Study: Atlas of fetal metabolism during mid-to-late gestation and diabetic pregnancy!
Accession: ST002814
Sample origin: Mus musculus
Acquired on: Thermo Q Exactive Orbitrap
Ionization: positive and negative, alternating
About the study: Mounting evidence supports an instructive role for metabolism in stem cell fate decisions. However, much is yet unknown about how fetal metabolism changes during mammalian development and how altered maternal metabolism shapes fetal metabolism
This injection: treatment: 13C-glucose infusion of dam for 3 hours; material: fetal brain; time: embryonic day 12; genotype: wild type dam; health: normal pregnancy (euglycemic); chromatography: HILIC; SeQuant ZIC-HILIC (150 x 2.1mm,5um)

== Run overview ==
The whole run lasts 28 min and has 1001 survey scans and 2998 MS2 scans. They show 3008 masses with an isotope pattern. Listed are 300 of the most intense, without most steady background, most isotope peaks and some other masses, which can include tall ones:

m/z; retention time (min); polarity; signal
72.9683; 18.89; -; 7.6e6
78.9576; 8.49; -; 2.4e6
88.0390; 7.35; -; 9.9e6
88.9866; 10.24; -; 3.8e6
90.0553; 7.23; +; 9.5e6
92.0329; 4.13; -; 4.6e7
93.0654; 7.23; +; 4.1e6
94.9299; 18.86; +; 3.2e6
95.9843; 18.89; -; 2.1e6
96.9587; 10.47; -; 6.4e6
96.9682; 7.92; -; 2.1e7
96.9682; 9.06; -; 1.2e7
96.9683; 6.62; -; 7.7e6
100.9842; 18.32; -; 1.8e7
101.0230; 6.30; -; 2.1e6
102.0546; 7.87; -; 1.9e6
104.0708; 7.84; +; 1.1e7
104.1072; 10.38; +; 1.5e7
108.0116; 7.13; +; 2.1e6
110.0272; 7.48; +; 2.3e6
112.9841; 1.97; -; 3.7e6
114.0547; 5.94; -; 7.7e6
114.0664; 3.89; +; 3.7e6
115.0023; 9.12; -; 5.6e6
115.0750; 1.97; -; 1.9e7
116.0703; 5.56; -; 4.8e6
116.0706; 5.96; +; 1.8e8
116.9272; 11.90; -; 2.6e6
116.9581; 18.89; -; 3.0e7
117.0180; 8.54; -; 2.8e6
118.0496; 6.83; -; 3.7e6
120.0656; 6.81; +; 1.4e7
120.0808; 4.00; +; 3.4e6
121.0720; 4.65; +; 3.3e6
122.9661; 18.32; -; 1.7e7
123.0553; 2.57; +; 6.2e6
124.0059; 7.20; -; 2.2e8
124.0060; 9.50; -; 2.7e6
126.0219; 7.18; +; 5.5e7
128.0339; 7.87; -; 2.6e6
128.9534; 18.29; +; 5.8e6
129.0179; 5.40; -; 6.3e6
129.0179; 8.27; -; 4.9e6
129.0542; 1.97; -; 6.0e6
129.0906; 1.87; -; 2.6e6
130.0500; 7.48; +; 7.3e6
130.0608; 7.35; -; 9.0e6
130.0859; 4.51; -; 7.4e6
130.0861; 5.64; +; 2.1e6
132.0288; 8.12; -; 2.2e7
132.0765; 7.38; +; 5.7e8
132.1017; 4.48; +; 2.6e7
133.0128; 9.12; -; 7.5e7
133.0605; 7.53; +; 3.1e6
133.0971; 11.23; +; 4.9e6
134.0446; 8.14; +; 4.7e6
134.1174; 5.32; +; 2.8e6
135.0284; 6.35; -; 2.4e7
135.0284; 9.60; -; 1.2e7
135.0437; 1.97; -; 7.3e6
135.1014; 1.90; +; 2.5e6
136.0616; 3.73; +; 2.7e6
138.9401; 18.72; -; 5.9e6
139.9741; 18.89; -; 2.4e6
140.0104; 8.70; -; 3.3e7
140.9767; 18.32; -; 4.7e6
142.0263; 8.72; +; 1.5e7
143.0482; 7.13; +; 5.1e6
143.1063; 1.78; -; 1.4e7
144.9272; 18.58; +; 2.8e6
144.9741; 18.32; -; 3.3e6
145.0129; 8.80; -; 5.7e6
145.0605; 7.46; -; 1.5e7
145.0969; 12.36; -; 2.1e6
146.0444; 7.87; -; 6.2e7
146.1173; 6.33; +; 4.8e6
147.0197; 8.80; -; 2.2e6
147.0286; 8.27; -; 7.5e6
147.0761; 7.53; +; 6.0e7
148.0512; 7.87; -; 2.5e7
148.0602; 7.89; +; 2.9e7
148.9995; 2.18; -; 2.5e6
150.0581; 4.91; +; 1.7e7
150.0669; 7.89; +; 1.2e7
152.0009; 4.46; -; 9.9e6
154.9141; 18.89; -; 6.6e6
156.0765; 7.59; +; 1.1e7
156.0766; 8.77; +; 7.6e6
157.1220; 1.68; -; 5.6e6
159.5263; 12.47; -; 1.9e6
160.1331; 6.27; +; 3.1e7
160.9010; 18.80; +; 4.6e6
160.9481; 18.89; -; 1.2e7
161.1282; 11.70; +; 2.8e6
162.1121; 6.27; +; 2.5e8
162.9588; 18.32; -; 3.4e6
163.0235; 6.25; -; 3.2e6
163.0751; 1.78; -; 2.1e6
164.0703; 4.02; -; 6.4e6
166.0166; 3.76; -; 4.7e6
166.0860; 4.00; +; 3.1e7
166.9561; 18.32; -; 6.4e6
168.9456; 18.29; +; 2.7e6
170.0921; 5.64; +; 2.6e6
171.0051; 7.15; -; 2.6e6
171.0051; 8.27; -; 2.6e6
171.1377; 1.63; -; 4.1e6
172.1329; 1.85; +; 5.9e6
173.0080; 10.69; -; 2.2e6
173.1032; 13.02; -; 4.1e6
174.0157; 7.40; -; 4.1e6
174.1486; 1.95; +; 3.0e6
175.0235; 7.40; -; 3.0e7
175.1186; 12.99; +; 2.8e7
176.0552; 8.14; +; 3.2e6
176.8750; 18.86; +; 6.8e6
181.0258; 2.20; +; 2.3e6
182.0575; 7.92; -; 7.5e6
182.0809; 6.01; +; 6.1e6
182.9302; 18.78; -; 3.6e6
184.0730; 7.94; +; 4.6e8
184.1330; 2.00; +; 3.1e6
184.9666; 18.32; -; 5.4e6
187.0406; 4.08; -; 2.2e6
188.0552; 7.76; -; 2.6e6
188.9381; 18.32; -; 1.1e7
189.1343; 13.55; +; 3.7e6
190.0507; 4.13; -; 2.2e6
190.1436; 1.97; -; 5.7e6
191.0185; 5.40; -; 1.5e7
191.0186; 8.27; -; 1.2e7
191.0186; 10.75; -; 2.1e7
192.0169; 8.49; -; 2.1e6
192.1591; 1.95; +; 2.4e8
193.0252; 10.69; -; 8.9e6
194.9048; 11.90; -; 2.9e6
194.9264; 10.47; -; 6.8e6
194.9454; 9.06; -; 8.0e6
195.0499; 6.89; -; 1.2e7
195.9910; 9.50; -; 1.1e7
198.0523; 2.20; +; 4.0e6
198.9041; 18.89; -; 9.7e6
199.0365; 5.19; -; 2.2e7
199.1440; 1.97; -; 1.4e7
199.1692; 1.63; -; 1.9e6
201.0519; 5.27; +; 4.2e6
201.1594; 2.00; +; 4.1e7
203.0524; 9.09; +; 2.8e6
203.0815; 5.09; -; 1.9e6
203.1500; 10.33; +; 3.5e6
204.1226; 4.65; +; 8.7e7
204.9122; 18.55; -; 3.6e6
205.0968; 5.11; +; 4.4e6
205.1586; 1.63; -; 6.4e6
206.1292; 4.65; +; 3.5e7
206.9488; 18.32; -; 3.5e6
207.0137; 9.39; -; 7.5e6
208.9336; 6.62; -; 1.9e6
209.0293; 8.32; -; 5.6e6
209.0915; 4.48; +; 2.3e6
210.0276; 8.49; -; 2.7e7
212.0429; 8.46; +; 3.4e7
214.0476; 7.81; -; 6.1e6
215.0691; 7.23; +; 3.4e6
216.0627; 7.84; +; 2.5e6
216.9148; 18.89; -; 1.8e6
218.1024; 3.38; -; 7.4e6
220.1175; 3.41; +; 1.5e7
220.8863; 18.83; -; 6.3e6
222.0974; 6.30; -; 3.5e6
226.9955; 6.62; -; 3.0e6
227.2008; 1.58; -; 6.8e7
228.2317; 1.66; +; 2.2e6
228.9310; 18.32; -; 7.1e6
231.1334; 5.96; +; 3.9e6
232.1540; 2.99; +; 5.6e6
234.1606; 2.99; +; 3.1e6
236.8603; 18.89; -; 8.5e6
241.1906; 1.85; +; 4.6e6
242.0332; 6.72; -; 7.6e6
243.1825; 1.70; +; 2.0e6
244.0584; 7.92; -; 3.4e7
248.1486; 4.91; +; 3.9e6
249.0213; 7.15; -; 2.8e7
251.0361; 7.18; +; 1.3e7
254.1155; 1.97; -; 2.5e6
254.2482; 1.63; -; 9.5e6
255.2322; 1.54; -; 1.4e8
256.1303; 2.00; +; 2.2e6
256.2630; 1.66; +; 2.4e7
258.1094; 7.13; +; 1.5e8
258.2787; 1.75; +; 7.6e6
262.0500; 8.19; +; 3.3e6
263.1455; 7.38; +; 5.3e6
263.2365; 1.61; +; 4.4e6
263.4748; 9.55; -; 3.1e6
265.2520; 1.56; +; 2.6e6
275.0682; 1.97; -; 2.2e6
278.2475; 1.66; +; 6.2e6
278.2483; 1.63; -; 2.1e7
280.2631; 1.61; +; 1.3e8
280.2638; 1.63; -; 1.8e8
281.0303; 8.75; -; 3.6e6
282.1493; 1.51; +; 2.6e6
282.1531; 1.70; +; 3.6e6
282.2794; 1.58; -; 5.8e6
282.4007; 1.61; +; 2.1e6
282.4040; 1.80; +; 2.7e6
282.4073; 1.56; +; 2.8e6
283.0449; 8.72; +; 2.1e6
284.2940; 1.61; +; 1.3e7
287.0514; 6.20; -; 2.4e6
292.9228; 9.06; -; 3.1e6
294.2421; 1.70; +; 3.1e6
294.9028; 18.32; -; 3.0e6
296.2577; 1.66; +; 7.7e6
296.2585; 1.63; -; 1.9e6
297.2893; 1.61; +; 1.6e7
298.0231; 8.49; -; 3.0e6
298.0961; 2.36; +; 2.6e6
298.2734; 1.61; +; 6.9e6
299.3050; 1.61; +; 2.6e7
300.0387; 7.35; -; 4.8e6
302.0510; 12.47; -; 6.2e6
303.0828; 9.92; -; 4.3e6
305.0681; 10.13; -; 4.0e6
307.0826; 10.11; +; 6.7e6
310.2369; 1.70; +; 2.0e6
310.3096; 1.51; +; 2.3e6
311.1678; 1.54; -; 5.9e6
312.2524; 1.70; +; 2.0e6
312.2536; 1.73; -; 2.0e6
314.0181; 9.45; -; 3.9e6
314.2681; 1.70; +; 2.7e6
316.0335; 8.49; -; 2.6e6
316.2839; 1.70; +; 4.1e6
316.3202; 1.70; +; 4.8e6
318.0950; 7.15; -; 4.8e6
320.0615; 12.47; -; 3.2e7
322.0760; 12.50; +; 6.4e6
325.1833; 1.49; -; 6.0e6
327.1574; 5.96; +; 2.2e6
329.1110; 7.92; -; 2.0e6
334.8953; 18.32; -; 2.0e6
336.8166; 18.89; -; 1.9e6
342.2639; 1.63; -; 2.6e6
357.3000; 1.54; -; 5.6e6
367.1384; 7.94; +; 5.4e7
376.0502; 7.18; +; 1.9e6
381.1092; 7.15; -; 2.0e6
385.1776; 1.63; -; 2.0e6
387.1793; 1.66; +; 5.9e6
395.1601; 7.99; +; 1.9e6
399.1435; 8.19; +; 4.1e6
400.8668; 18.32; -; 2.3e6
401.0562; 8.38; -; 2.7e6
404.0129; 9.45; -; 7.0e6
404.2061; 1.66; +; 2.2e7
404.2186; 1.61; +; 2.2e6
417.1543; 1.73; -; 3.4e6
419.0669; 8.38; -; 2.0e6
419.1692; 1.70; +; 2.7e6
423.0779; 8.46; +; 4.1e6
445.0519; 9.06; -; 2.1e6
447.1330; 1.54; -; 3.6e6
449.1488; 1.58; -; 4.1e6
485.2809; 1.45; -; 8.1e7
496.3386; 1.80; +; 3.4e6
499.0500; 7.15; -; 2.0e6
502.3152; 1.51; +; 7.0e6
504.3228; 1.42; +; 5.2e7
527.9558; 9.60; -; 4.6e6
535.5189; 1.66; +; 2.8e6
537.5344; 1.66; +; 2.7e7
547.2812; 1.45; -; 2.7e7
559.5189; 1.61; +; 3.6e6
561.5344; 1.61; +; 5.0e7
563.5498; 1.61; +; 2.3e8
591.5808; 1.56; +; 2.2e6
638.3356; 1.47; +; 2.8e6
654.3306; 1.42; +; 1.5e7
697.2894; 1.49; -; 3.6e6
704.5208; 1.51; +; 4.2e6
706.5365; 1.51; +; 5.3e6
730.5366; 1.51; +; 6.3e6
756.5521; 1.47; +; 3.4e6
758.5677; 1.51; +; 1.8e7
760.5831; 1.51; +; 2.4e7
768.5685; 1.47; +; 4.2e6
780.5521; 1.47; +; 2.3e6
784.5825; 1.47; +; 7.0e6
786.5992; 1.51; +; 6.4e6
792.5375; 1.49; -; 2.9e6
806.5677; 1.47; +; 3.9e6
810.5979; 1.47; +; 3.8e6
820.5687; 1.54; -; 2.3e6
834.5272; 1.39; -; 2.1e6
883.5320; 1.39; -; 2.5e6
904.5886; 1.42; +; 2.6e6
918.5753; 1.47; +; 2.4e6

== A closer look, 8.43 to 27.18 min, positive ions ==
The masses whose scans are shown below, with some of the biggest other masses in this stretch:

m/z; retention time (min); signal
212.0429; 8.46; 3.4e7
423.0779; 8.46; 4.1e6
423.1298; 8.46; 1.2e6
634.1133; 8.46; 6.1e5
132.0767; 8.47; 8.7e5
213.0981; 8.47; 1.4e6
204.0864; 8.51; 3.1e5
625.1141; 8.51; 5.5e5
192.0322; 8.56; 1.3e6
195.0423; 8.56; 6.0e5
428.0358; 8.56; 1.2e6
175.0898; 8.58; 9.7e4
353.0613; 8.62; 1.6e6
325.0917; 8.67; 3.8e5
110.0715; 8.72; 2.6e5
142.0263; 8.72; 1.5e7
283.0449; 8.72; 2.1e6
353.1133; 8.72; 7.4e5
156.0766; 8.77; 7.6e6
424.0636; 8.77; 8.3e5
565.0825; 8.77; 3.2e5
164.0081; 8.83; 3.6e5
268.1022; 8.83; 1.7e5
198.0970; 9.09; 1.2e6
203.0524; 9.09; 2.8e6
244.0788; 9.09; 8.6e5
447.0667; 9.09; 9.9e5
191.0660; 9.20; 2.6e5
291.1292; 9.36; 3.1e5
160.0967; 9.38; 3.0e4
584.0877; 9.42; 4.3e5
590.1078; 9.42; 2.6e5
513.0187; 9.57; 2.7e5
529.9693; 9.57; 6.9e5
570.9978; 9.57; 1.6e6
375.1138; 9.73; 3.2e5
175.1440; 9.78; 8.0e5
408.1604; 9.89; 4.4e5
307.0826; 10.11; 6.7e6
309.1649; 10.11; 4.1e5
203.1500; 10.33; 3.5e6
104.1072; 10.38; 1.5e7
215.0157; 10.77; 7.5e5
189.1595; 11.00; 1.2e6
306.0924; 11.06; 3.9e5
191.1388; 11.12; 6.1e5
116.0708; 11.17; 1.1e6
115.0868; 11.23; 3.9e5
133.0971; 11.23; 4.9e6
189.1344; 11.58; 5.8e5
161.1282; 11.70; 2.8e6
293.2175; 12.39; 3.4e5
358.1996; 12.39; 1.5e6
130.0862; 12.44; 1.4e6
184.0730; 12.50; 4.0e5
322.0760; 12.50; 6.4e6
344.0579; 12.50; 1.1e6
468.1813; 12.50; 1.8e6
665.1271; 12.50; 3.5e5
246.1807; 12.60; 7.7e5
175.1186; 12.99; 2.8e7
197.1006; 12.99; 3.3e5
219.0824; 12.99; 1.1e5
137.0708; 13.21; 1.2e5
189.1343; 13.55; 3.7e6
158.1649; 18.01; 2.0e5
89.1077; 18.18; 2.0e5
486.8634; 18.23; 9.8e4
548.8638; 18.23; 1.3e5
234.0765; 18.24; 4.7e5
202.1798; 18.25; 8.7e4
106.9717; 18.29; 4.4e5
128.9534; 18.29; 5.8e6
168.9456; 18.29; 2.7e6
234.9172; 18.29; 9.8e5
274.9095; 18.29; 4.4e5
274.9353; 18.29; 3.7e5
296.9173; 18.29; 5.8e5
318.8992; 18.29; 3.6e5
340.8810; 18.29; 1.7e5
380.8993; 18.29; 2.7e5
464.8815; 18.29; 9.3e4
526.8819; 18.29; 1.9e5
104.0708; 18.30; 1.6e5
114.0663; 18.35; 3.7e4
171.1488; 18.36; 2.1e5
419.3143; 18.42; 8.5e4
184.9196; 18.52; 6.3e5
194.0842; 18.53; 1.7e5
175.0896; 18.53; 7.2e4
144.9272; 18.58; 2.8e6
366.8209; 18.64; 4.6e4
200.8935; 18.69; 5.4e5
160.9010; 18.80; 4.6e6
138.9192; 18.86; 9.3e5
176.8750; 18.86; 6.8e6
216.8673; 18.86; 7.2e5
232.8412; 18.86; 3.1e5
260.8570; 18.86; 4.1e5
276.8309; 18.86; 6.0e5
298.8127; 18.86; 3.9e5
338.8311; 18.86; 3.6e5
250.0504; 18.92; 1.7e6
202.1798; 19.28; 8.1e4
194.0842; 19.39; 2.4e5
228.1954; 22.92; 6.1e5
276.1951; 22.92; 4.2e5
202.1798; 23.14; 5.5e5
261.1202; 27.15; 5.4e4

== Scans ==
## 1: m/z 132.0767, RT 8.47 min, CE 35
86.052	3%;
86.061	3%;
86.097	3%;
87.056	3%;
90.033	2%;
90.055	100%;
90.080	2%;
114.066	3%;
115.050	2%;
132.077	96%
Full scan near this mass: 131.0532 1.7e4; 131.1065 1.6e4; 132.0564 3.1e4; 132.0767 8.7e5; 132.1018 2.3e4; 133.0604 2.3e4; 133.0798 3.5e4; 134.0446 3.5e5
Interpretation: [M+H]+ of C4H9N3O2; best candidate, uncertain: Creatine, CN(CC(=O)O)C(=N)N. Estimated probability 0.68.
Peak formulas, by exact mass: m/z 132.077 C4H10N3O2+ (precursor); m/z 90.055 C3H8NO2+ loss of CH2N2
Ranked candidates for C4H9N3O2 [M+H]+: Creatine, CN(CC(=O)O)C(=N)N (0.68); not listed (0.32)

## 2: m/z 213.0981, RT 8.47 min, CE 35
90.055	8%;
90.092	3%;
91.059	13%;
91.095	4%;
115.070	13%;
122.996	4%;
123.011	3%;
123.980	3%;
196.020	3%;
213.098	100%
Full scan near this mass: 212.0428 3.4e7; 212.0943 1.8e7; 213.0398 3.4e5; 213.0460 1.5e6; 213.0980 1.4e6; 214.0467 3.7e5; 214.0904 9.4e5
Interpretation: Composition C7H18NO4S+; not identified further. What was isolated is the M+1 isotope of that ion. The spectrum may be mixed.

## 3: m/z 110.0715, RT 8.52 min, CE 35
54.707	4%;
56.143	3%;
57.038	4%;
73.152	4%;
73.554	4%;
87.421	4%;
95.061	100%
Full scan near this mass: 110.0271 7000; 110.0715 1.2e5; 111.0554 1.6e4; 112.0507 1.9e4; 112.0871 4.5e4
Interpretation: Best ion formula, uncertain: C5H8N3+. This scan alone may not settle the call.

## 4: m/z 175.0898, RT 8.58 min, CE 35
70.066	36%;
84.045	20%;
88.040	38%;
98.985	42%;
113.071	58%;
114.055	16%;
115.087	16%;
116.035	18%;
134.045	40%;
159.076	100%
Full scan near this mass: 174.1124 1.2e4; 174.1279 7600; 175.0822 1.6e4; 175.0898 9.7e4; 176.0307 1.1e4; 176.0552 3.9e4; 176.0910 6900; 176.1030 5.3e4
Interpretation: Low-mass fragments fit 115.087 C5H11N2O+, 113.071 C5H9N2O+, 84.045 C4H6NO+, 70.066 C4H8N+. Often a marker: 84.045 (glutamate or glutamine fragment), 70.066 (proline immonium); isomers are possible. Formula: undetermined. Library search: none.

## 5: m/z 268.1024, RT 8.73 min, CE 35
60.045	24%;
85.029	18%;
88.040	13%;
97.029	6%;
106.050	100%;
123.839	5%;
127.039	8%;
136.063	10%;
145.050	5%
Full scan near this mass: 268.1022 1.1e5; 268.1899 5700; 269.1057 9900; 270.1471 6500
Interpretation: C9H18NO8+; most likely C9H17NO8 as [M+H]+. No structure assigned. Estimated probability 0.98.
Peak formulas, by exact mass: m/z 145.050 C6H9O4+; m/z 127.039 C6H7O3+; m/z 106.050 C3H8NO3+; m/z 97.029 C5H5O2+; m/z 88.040 C3H6NO2+; m/z 85.029 C4H5O2+; m/z 60.045 C2H6NO+
Ranked candidates for C9H17NO8 [M+H]+: O-(alpha-mannosyl)-serine, NC(COC1OC(CO)C(O)C(O)C1O)C(=O)O (0.15); O=C(O)C(CO)NC1OC(CO)C(O)C(O)C1O (0.15); not listed (0.70)

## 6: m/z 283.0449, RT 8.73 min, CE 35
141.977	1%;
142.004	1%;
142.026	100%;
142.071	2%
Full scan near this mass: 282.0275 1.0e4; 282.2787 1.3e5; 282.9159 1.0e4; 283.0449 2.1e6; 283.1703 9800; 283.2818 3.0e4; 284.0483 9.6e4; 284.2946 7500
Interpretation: Composition C4H17N2O8P2+; not identified further. Estimated probability 0.93.
Peak formulas, by exact mass: m/z 142.026 C2H9NO4P+

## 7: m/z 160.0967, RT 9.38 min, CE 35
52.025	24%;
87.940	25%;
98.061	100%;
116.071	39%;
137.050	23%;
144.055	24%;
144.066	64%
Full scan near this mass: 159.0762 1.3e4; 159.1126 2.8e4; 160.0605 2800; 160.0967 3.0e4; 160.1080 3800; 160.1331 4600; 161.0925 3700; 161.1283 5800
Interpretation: Composition C7H14NO3+; not identified further. Estimated probability 0.99.
Peak formulas, by exact mass: m/z 144.066 C6H10NO3+ loss of CH4; m/z 116.071 C5H10NO2+ loss of C2H4O; m/z 98.061 C5H8NO+ loss of C2H6O2

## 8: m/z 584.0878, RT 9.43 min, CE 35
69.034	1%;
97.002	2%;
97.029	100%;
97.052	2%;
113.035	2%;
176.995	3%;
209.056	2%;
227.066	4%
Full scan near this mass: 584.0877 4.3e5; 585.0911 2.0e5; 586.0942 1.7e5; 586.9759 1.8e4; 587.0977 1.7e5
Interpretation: [M+NH4]+, C15H24N2O17P2, O=c1nc(O)ccn1C1OC(COP(=O)(O)OP(=O)(O)OC2OC(CO)C(O)C(O)C2O)C(O)C1O, Uridine diphosphate glucose [level 2] A positional isomer or stereoisomer could give the same spectrum.
Peak formulas, by exact mass: m/z 227.066 C9H11N2O5+; m/z 176.995 C5H6O5P+; m/z 113.035 C4H5N2O2+; m/z 97.029 C5H5O2+; m/z 69.034 C4H5O+

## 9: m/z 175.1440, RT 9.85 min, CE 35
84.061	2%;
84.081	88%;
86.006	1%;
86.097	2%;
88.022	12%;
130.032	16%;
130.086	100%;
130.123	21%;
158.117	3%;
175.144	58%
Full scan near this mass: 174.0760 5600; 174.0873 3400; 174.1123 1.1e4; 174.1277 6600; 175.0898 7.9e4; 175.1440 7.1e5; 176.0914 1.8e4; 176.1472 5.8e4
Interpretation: C8H19N2O2+; most likely C8H18N2O2 as [M+H]+. No structure assigned. Estimated probability 0.81.
Peak formulas, by exact mass: m/z 175.144 C8H19N2O2+ (precursor); m/z 130.123 C7H16NO+ loss of CH3NO; m/z 130.086 C6H12NO2+ loss of C2H7N; m/z 84.081 C5H10N+ loss of C3H9NO2
Ranked candidates for C8H18N2O2 [M+H]+: N6,N6-Dimethyllysine, CN(C)CCCCC(N)C(=O)O (0.38); 2-amino-6-(ethylamino)hexanoic acid, CCNCCCCC(N)C(=O)O (0.05); not listed (0.57)

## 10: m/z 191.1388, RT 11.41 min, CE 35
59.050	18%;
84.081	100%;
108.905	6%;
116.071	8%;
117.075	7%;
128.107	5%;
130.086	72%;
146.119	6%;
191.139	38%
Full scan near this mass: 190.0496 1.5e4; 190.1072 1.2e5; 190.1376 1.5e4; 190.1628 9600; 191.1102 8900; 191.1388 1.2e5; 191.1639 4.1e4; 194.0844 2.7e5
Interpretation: Likely 2-amino-6-(2-hydroxyethylamino)hexanoic acid, NC(CCCCNCCO)C(=O)O (C8H18N2O3, [M+H]+). Estimated probability 0.73.
Peak formulas, by exact mass: m/z 191.139 C8H19N2O3+ (precursor); m/z 130.086 C6H12NO2+ (*CCCCC(N)C(=O)O); m/z 128.107 C7H14NO+ loss of CH5NO2; m/z 116.071 C5H10NO2+ (*CCCC(N)C(=O)O); m/z 84.081 C5H10N+; m/z 59.050 C3H7O+
Ranked candidates for C8H18N2O3 [M+H]+: 2-amino-6-(2-hydroxyethylamino)hexanoic acid, NC(CCCCNCCO)C(=O)O (0.73); not listed (0.27)

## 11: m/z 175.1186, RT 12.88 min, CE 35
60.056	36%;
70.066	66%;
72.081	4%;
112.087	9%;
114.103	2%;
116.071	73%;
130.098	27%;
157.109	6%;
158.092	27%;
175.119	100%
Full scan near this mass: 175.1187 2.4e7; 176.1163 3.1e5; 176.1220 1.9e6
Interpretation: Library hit: Arginine; C6H14N4O2; [M+H]+; N=C(N)NCCCC(N)C(=O)O.
Peak formulas, by exact mass: m/z 175.119 C6H15N4O2+ (precursor); m/z 158.092 C6H12N3O2+ loss of NH3; m/z 157.109 C6H13N4O+ loss of H2O; m/z 130.098 C5H12N3O+ loss of CH3NO; m/z 116.071 C5H10NO2+ (*CCCC(N)C(=O)O); m/z 114.103 C5H12N3+ loss of CH3NO2; m/z 112.087 C5H10N3+ loss of CH5NO2; m/z 72.081 C4H10N+; m/z 70.066 C4H8N+

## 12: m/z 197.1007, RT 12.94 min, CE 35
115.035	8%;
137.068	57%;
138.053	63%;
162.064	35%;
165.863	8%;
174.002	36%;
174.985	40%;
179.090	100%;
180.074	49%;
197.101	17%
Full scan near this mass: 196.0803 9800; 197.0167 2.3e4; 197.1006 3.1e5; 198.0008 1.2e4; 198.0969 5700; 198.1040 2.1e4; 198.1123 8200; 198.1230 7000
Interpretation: Elutes with scan 11, and together they fit one molecule, C6H14N4O2, as [M+H]+ there and [M+Na]+ here. Formula C6H14N4O2, ion [M+Na]+. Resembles Arginine (N=C(N)NCCCC(N)C(=O)O) but not peak for peak; possibly an isomer.
Peak formulas, by exact mass: m/z 197.101 C6H14N4NaO2+ (precursor); m/z 180.074 C6H11N3NaO2+ loss of NH3; m/z 179.090 C6H12N4NaO+ loss of H2O; m/z 138.053 C5H9NNaO2+ loss of CH5N3; m/z 137.068 C5H10N2NaO+ loss of CH4N2O

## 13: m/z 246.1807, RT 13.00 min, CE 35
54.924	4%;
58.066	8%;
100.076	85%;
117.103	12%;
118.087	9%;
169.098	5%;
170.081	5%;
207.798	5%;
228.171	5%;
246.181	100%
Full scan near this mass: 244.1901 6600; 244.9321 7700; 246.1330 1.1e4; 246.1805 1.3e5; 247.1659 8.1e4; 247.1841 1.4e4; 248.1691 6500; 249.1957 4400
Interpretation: Composition C11H24N3O3+; not identified further. Estimated probability 1.00. Class: Carboxylic acids and derivatives.
Peak formulas, by exact mass: m/z 246.181 C11H24N3O3+ (precursor); m/z 228.171 C11H22N3O2+ loss of H2O; m/z 169.098 C8H13N2O2+; m/z 118.087 C5H12NO2+; m/z 117.103 C5H13N2O+; m/z 100.076 C5H10NO+; m/z 58.066 C3H8N+
Ranked candidates for C11H24N3O3 [M]+: C[N+](C)(C)CC(=O)NCCCCC(N)C(=O)O (0.22); C[N+](C)(C)CC(=O)NC(CCCCN)C(=O)O (in silico) (0.12); not listed (0.66)

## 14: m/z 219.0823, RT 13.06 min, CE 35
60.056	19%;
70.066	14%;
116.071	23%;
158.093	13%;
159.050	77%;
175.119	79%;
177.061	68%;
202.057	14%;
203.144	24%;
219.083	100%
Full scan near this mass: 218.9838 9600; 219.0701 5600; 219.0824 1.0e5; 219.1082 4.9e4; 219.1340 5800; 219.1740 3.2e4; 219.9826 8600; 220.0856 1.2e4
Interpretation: Elutes with scan 11, and the two masses fit one molecule, C6H14N4O2, as [M+H]+ there and [M+2Na-H]+ here. From this scan alone: Low-mass fragments fit 116.071 C5H10NO2+, 70.066 C4H8N+. Often a marker: 70.066 (proline immonium); isomers are possible. Formula: undetermined. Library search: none. The spectrum may be mixed.

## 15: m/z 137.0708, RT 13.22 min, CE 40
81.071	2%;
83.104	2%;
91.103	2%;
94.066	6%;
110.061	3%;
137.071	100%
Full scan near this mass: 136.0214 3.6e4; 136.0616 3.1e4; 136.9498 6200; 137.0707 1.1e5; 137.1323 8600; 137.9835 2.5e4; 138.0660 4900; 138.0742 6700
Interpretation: Composition C7H9N2O+; not identified further. Estimated probability 0.96.
Peak formulas, by exact mass: m/z 137.071 C7H9N2O+ (precursor); m/z 110.061 C6H8NO+ loss of HCN; m/z 94.066 C6H8N+ loss of HNCO; m/z 81.071 C6H9+ loss of CN2O

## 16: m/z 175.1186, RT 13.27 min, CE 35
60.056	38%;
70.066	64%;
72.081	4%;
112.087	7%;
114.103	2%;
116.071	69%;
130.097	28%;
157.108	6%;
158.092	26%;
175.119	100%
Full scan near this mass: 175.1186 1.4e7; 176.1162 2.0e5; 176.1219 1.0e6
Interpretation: Level 2: Arginine | C6H14N4O2 | [M+H]+ | N=C(N)NCCCC(N)C(=O)O.
Peak formulas, by exact mass: m/z 175.119 C6H15N4O2+ (precursor); m/z 158.092 C6H12N3O2+ loss of NH3; m/z 157.108 C6H13N4O+ loss of H2O; m/z 130.097 C5H12N3O+ loss of CH3NO; m/z 116.071 C5H10NO2+ (*CCCC(N)C(=O)O); m/z 114.103 C5H12N3+ loss of CH3NO2; m/z 112.087 C5H10N3+ loss of CH5NO2; m/z 72.081 C4H10N+; m/z 70.066 C4H8N+

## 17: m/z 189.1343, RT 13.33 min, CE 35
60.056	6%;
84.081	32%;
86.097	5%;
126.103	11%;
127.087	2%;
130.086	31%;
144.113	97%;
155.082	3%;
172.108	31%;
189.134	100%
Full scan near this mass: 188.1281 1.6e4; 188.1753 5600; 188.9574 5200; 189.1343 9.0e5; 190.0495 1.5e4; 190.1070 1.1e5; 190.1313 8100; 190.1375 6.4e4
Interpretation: Level 2: Homoarginine | C7H16N4O2 | [M+H]+ | NC(N)=NCCCCC(N)C(=O)O.
Peak formulas, by exact mass: m/z 189.134 C7H17N4O2+ (precursor); m/z 172.108 C7H14N3O2+ loss of NH3; m/z 144.113 C6H14N3O+ loss of CH3NO; m/z 130.086 C6H12NO2+ (*CCCCC(N)C(=O)O); m/z 127.087 C6H11N2O+ loss of CH6N2O; m/z 126.103 C6H12N3+ loss of CH5NO2; m/z 86.097 C5H12N+; m/z 84.081 C5H10N+

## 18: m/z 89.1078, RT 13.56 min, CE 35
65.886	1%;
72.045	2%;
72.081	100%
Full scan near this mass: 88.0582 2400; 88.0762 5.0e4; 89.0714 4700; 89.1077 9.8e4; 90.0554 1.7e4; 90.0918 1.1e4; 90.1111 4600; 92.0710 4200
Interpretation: Composition C4H13N2+; not identified further. Estimated probability 1.00. Class: Organonitrogen compounds.
Peak formulas, by exact mass: m/z 72.081 C4H10N+ loss of NH3
Ranked candidates for C4H12N2 [M+H]+: Putrescine, NCCCCN (0.14); 1,1-Dimethylethylenediamine, CN(C)CCN (0.05); N'-methylpropane-1,3-diamine, CNCCCN (0.04); N-Ethylethylenediamine, CCNCCN (0.04); not listed (0.73)

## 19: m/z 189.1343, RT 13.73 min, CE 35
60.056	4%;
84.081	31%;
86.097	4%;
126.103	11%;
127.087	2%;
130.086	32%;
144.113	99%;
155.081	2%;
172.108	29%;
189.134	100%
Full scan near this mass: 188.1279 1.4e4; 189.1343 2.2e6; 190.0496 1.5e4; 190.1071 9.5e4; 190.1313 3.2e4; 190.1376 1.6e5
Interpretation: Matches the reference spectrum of Homoarginine. Formula C7H16N4O2, ion [M+H]+, structure OC(=O)C(N)CCCCN=C(N)N.
Peak formulas, by exact mass: m/z 189.134 C7H17N4O2+ (precursor); m/z 172.108 C7H14N3O2+ loss of NH3; m/z 144.113 C6H14N3O+ loss of CH3NO; m/z 130.086 C6H12NO2+ (*CCCCC(N)C(=O)O); m/z 127.087 C6H11N2O+ loss of CH6N2O; m/z 126.103 C6H12N3+ loss of CH5NO2; m/z 86.097 C5H12N+; m/z 84.081 C5H10N+

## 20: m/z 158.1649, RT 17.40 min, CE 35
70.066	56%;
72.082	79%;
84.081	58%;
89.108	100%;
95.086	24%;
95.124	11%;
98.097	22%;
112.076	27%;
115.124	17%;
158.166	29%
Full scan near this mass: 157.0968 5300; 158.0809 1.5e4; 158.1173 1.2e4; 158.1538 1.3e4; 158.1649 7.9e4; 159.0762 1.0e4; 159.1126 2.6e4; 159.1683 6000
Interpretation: C8H20N3+; most likely C8H19N3 as [M+H]+. No structure assigned. Estimated probability 0.94.
Peak formulas, by exact mass: m/z 158.166 C8H20N3+ (precursor); m/z 115.124 C6H15N2+ loss of C2H5N; m/z 98.097 C6H12N+ loss of C2H8N2; m/z 89.108 C4H13N2+ loss of C4H7N; m/z 84.081 C5H10N+ loss of C3H10N2; m/z 72.082 C4H10N+ loss of C4H10N2; m/z 70.066 C4H8N+ loss of C4H12N2
Ranked candidates for C8H19N3 [M+H]+: NCC=CCNCCCCN (in silico) (0.15); CNCCCNCC=CCN (in silico) (0.03); not listed (0.82)

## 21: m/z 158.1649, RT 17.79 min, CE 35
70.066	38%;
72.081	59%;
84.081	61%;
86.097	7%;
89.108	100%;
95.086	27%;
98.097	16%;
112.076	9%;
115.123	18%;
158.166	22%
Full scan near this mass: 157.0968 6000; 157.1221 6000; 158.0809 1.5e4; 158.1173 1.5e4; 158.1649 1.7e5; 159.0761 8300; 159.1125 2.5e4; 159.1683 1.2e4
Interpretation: C8H20N3+; most likely C8H19N3 as [M+H]+. No structure assigned. Estimated probability 0.96.
Peak formulas, by exact mass: m/z 158.166 C8H20N3+ (precursor); m/z 115.123 C6H15N2+ loss of C2H5N; m/z 98.097 C6H12N+ loss of C2H8N2; m/z 89.108 C4H13N2+ loss of C4H7N; m/z 86.097 C5H12N+ loss of C3H8N2; m/z 84.081 C5H10N+ loss of C3H10N2; m/z 72.081 C4H10N+ loss of C4H10N2; m/z 70.066 C4H8N+ loss of C4H12N2
Ranked candidates for C8H19N3 [M+H]+: NCC=CCNCCCCN (in silico) (0.15); CNCCCNCC=CCN (in silico) (0.03); not listed (0.82)

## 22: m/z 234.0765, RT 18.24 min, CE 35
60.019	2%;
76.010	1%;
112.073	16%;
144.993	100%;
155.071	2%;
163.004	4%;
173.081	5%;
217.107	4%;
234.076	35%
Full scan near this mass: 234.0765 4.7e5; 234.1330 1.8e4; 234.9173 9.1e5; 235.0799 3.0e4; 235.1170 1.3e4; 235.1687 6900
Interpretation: [M+Na]+ of C7H17NO4S; best candidate, uncertain: C[N+](C)(CCO)CCCS(=O)(=O)[O-]. Estimated probability 0.59.
Peak formulas, by exact mass: m/z 234.076 C7H17NNaO4S+ (precursor); m/z 144.993 C3H6NaO3S+ loss of C4H11NO; m/z 112.073 C4H11NNaO+
Ranked candidates for C7H17NO4S [M+Na]+: C[N+](C)(CCO)CCCS(=O)(=O)[O-] (0.59); not listed (0.41)

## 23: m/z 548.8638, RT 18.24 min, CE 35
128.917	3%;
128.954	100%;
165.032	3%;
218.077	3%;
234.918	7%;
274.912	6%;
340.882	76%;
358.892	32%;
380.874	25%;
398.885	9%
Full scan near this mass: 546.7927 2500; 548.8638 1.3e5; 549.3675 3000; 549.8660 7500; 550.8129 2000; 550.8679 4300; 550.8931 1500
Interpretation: Reads as inorganic or metal-containing ion. Estimated probability 0.80.

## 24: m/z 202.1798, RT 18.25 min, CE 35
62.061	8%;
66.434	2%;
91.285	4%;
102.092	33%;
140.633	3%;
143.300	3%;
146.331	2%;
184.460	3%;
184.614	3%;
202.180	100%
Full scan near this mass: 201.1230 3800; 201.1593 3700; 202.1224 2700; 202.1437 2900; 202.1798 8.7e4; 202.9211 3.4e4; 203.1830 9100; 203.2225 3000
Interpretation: [M+H]+ of C11H23NO2; probably 4-Hydroxy-1-(2-hydroxyethyl)-2,2,6,6-tetramethylpiperidine, CC1(C)CC(O)CC(C)(C)N1CCO or a near isomer. Estimated probability 0.74.
Peak formulas, by exact mass: m/z 202.180 C11H24NO2+ (precursor); m/z 102.092 C5H12NO+; m/z 62.061 C2H8NO+
Ranked candidates for C11H23NO2 [M+H]+: 4-Hydroxy-1-(2-hydroxyethyl)-2,2,6,6-tetramethylpiperidine, CC1(C)CC(O)CC(C)(C)N1CCO (0.35); not listed (0.65)

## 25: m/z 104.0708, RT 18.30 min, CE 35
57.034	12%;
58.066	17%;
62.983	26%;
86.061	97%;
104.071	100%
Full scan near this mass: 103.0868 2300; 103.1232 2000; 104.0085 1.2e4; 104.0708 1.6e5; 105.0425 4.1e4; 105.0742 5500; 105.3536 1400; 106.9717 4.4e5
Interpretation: [M+H]+ of C4H9NO2; best candidate, uncertain: 3-aminoisobutanoic acid, CC(CN)C(=O)O. Estimated probability 0.62.
Peak formulas, by exact mass: m/z 104.071 C4H10NO2+ (precursor); m/z 86.061 C4H8NO+ loss of H2O; m/z 58.066 C3H8N+ loss of CH2O2; m/z 57.034 C3H5O+ loss of CH5NO
Ranked candidates for C4H9NO2 [M+H]+: 3-aminoisobutanoic acid, CC(CN)C(=O)O (0.62); not listed (0.38)

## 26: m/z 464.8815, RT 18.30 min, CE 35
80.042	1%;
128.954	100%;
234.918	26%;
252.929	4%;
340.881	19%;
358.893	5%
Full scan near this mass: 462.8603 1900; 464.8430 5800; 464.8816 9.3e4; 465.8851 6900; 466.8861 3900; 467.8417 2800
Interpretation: Reads as inorganic or metal-containing ion. Estimated probability 0.80.

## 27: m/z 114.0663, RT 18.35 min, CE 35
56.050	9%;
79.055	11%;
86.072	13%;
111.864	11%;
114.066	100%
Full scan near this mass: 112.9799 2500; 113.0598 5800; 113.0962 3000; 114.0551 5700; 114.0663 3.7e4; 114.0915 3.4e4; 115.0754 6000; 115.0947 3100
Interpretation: C4H8N3O+; most likely C4H7N3O as [M+H]+. No structure assigned. Estimated probability 0.78. The spectrum may be mixed.
Peak formulas, by exact mass: m/z 114.066 C4H8N3O+ (precursor); m/z 86.072 C3H8N3+ loss of CO; m/z 56.050 C3H6N+ loss of CH2N2O
Ranked candidates for C4H7N3O [M+H]+: Creatinine, CN1CC(=O)NC1=N (0.27); 5-methyl-2,6-dihydro-1H-1,2,4-triazin-3-one, CC1=NC(=O)NNC1 (0.05); 3-methyl-4,5-dihydrotriazole-4-carbaldehyde, CN1N=NCC1C=O (0.03); not listed (0.65)

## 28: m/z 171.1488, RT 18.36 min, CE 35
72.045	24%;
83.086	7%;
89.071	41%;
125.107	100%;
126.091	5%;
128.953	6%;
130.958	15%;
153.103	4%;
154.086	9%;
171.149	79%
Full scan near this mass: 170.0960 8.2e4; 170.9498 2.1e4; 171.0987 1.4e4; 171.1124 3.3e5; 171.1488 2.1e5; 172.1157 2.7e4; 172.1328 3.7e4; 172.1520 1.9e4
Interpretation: C9H19N2O+; most likely C9H18N2O as [M+H]+. No structure assigned. Estimated probability 0.80. The spectrum may be mixed.
Peak formulas, by exact mass: m/z 171.149 C9H19N2O+ (precursor); m/z 126.091 C7H12NO+ loss of C2H7N; m/z 125.107 C7H13N2+ loss of C2H6O; m/z 89.071 C3H9N2O+ loss of C6H10; m/z 83.086 C6H11+ loss of C3H8N2O; m/z 72.045 C3H6NO+ loss of C6H13N

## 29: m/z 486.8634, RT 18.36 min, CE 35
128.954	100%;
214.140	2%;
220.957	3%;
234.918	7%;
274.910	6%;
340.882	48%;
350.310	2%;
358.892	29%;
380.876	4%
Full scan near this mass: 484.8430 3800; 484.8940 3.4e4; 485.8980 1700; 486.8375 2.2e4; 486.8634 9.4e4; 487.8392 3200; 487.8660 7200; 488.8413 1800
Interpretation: Reads as inorganic or metal-containing ion. Estimated probability 0.80.

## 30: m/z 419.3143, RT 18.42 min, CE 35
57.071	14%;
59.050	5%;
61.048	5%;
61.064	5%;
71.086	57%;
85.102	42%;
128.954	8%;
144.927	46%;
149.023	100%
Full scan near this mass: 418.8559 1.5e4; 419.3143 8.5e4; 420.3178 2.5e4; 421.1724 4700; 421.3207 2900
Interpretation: C26H43O4+; most likely C26H42O4 as [M+H]+. No structure assigned. Estimated probability 0.95.
Peak formulas, by exact mass: m/z 149.023 C8H5O3+; m/z 85.102 C6H13+; m/z 71.086 C5H11+; m/z 61.064 C3H9O+; m/z 59.050 C3H7O+; m/z 57.071 C4H9+

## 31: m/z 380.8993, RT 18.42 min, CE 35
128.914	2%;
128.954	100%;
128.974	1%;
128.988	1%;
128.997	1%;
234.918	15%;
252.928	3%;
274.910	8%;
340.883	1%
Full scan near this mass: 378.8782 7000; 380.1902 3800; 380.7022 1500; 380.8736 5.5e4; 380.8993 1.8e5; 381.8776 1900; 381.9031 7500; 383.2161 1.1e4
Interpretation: Reads as inorganic or metal-containing ion. Estimated probability 0.80.

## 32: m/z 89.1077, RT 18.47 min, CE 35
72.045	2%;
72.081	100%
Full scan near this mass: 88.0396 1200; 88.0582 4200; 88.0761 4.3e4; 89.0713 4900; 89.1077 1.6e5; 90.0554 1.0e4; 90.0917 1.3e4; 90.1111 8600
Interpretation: Likely Putrescine, NCCCCN (C4H12N2, [M+H]+). Estimated probability 0.90.
Peak formulas, by exact mass: m/z 72.081 C4H10N+ loss of NH3
Ranked candidates for C4H12N2 [M+H]+: Putrescine, NCCCCN (0.90); not listed (0.10)

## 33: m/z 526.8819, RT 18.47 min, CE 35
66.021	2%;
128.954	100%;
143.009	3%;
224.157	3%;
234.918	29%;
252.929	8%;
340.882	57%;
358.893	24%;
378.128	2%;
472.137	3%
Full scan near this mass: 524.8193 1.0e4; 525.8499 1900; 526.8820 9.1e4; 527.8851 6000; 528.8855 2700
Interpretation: Reads as inorganic or metal-containing ion. Estimated probability 0.80.

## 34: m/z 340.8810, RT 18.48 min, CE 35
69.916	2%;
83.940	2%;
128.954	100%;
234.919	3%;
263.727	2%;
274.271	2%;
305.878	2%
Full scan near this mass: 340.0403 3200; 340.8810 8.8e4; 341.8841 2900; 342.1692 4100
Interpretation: Reads as inorganic or metal-containing ion. Estimated probability 0.65.

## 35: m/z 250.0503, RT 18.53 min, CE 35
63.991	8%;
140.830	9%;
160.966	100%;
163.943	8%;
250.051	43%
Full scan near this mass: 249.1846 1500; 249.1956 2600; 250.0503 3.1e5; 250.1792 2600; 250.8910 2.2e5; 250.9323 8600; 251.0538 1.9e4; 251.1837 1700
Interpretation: Reads as inorganic or metal-containing ion. Estimated probability 0.65.

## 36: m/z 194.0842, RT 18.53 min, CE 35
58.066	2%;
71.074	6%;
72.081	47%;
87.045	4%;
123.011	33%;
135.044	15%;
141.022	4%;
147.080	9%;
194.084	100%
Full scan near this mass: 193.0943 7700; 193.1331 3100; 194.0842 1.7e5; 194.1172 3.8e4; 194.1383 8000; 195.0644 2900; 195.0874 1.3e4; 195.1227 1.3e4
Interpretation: Best ion formula, uncertain: C7H16NO3S+. Estimated probability 0.77.
Peak formulas, by exact mass: m/z 194.084 C7H16NO3S+ (precursor); m/z 123.011 C3H7O3S+ loss of C4H9N; m/z 87.045 C4H7O2+; m/z 72.081 C4H10N+; m/z 58.066 C3H8N+

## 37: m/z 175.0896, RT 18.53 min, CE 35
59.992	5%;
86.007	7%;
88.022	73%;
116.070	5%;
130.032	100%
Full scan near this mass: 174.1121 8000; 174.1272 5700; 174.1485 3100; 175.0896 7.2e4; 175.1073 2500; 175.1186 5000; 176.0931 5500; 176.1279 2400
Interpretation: [M+H]+ of C7H14N2OS; best candidate, uncertain: N,N-dimethylmorpholine-4-carbothioamide, CN(C)C(=S)N1CCOCC1. Estimated probability 0.59.
Peak formulas, by exact mass: m/z 130.032 C5H8NOS+ loss of C2H7N; m/z 88.022 C3H6NS+ loss of C4H9NO; m/z 86.007 C3H4NS+ loss of C4H11NO
Ranked candidates for C7H14N2OS [M+H]+: N,N-dimethylmorpholine-4-carbothioamide, CN(C)C(=S)N1CCOCC1 (0.59); not listed (0.41)

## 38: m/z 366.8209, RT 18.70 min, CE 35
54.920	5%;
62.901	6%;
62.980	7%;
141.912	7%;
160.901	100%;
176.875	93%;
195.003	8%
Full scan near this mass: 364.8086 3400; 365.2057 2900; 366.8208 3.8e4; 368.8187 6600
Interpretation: Reads as inorganic or metal-containing ion. Estimated probability 0.65.

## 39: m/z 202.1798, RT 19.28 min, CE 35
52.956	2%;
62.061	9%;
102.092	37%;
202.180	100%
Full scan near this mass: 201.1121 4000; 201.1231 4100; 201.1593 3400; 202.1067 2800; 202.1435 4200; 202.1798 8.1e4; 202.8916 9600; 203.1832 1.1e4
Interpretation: Composition C11H24NO2+; not identified further. Estimated probability 0.94.
Peak formulas, by exact mass: m/z 202.180 C11H24NO2+ (precursor); m/z 102.092 C5H12NO+; m/z 62.061 C2H8NO+
Ranked candidates for C11H23NO2 [M+H]+: 4-Hydroxy-1-(2-hydroxyethyl)-2,2,6,6-tetramethylpiperidine, CC1(C)CC(O)CC(C)(C)N1CCO (0.35); not listed (0.65)

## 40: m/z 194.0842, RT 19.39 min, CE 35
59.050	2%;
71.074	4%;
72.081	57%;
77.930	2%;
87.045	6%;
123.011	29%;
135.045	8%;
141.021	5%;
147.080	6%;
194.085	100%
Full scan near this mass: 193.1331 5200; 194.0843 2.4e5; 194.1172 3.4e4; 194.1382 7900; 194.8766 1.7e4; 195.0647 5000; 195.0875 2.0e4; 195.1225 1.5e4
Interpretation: Best ion formula, uncertain: C7H16NO3S+. Estimated probability 0.77.
Peak formulas, by exact mass: m/z 194.085 C7H16NO3S+ (precursor); m/z 123.011 C3H7O3S+ loss of C4H9N; m/z 87.045 C4H7O2+; m/z 72.081 C4H10N+

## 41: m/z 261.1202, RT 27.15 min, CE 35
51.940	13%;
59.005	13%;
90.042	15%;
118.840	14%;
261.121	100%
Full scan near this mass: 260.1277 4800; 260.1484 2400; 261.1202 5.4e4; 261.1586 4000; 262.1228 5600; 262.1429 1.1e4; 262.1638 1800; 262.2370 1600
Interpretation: Composition C12H18N2NaO3+; not identified further. Another ion of the same compound would help confirm this.

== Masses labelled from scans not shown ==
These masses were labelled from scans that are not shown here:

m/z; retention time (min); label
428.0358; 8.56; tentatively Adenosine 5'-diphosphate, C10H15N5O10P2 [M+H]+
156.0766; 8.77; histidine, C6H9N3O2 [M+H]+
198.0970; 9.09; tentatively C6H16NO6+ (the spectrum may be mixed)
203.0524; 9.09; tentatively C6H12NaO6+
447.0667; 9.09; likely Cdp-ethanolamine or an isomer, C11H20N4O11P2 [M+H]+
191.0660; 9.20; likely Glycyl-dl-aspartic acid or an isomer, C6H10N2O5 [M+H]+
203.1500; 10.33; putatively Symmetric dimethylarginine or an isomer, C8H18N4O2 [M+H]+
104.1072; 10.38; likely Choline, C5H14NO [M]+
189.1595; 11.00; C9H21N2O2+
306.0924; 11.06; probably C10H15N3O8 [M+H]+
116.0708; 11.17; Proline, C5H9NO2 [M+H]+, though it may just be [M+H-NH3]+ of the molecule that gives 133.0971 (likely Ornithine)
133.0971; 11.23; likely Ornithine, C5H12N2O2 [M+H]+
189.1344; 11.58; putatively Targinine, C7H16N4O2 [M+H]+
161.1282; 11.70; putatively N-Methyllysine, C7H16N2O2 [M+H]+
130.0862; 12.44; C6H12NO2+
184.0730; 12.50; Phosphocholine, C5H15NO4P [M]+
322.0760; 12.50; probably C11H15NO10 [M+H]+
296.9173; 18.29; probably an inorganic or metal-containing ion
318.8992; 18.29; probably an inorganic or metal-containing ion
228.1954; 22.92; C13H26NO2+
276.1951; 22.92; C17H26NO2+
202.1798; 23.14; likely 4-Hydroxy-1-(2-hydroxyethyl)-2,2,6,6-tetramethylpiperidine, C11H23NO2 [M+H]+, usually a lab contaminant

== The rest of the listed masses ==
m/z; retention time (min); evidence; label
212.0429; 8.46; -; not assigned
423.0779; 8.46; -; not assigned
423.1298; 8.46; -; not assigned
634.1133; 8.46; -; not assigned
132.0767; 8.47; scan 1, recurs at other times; tentatively Creatine, C4H9N3O2 [M+H]+ (perhaps background, or a peak's tail)
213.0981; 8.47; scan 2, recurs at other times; perhaps an isotope peak of C7H18NO4S+ (perhaps background, or a peak's tail)
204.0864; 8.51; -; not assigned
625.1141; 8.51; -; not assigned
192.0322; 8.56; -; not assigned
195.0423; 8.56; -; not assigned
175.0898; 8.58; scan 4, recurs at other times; not assigned (perhaps background, or a peak's tail)
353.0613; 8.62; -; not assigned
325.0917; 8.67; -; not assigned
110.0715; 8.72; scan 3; tentatively C5H8N3+
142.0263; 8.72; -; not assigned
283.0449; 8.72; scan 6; C4H17N2O8P2+
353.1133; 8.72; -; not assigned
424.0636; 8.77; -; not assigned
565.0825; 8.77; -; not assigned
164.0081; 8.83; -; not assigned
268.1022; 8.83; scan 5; probably C9H17NO8 [M+H]+
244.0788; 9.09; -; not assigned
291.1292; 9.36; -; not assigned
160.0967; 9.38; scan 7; C7H14NO3+
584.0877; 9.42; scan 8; putatively Uridine diphosphate glucose or an isomer, C15H24N2O17P2 [M+NH4]+
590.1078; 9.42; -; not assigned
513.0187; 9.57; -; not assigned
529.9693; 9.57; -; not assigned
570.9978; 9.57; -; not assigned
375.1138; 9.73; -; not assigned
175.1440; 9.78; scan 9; probably C8H18N2O2 [M+H]+
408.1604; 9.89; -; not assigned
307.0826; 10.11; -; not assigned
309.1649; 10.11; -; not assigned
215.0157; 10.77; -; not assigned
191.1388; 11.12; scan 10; likely 2-amino-6-(2-hydroxyethylamino)hexanoic acid, C8H18N2O3 [M+H]+
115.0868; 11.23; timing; probably [M+H-H2O]+ of the molecule that gives 133.0971 (likely Ornithine)
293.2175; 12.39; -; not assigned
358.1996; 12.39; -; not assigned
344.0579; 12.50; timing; probably [M+Na]+ of the molecule that gives 322.0760 (C11H15NO10)
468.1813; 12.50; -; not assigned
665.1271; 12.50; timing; probably [2M+Na]+ of the molecule that gives 322.0760 (C11H15NO10)
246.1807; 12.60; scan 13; C11H24N3O3+
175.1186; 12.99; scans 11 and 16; putatively Arginine, C6H14N4O2 [M+H]+
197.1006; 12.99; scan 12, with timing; probably [M+Na]+ of the molecule that gives 175.1186 (putatively Arginine)
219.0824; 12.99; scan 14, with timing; probably [M+2Na-H]+ of the molecule that gives 175.1186 (putatively Arginine)
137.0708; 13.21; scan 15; C7H9N2O+
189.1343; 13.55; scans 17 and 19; putatively Homoarginine, C7H16N4O2 [M+H]+
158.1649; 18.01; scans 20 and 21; probably C8H19N3 [M+H]+
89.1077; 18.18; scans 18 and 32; likely Putrescine, C4H12N2 [M+H]+
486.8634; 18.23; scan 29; probably an inorganic or metal-containing ion
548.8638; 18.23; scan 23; probably an inorganic or metal-containing ion
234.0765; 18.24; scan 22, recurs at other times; tentatively C[N+](C)(CCO)CCCS(=O)(=O)[O-], C7H17NO4S [M+Na]+, usually a lab contaminant (perhaps background, or a peak's tail)
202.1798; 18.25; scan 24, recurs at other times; likely 4-Hydroxy-1-(2-hydroxyethyl)-2,2,6,6-tetramethylpiperidine or an isomer, C11H23NO2 [M+H]+, usually a lab contaminant (perhaps background, or a peak's tail)
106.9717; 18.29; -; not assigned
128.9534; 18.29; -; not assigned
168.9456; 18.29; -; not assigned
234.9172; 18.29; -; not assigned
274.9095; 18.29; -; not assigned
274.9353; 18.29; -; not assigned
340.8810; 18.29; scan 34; probably an inorganic or metal-containing ion
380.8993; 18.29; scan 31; probably an inorganic or metal-containing ion
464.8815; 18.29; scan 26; probably an inorganic or metal-containing ion
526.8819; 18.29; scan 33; probably an inorganic or metal-containing ion
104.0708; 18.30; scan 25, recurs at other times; tentatively 3-aminoisobutanoic acid, C4H9NO2 [M+H]+ (perhaps background, or a peak's tail)
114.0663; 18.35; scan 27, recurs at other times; probably C4H7N3O [M+H]+ (the spectrum may be mixed) (perhaps background, or a peak's tail)
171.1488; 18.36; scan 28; probably C9H18N2O [M+H]+ (the spectrum may be mixed)
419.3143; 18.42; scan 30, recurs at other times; probably C26H42O4 [M+H]+ (perhaps background, or a peak's tail)
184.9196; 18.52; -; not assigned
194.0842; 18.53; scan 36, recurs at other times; tentatively C7H16NO3S+ (perhaps background, or a peak's tail)
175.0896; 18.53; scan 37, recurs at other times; tentatively N,N-dimethylmorpholine-4-carbothioamide, C7H14N2OS [M+H]+ (perhaps background, or a peak's tail)
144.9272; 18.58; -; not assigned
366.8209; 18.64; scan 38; probably an inorganic or metal-containing ion
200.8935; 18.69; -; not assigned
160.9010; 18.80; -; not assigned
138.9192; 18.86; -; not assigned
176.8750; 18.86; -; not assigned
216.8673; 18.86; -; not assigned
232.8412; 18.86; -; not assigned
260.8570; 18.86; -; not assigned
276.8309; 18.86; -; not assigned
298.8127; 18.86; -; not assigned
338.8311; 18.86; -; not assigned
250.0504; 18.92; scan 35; probably an inorganic or metal-containing ion
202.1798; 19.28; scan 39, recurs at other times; C11H24NO2+ (perhaps background, or a peak's tail)
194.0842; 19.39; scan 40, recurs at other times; tentatively C7H16NO3S+ (perhaps background, or a peak's tail)
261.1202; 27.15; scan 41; probably C12H18N2NaO3+

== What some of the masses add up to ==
- At 11.23 min, 2 masses probably come from one molecule, likely Ornithine (C5H12N2O2): 133.0971 [M+H]+ and 115.0868 [M+H-H2O]+.
- At 12.50 min, 3 masses probably come from one molecule, C11H15NO10: 322.0760 [M+H]+, 344.0579 [M+Na]+ and 665.1271 [2M+Na]+.
- At 12.99 min, 3 masses probably come from one molecule, putatively Arginine (C6H14N4O2): 175.1186 [M+H]+, 197.1006 [M+Na]+ and 219.0824 [M+2Na-H]+.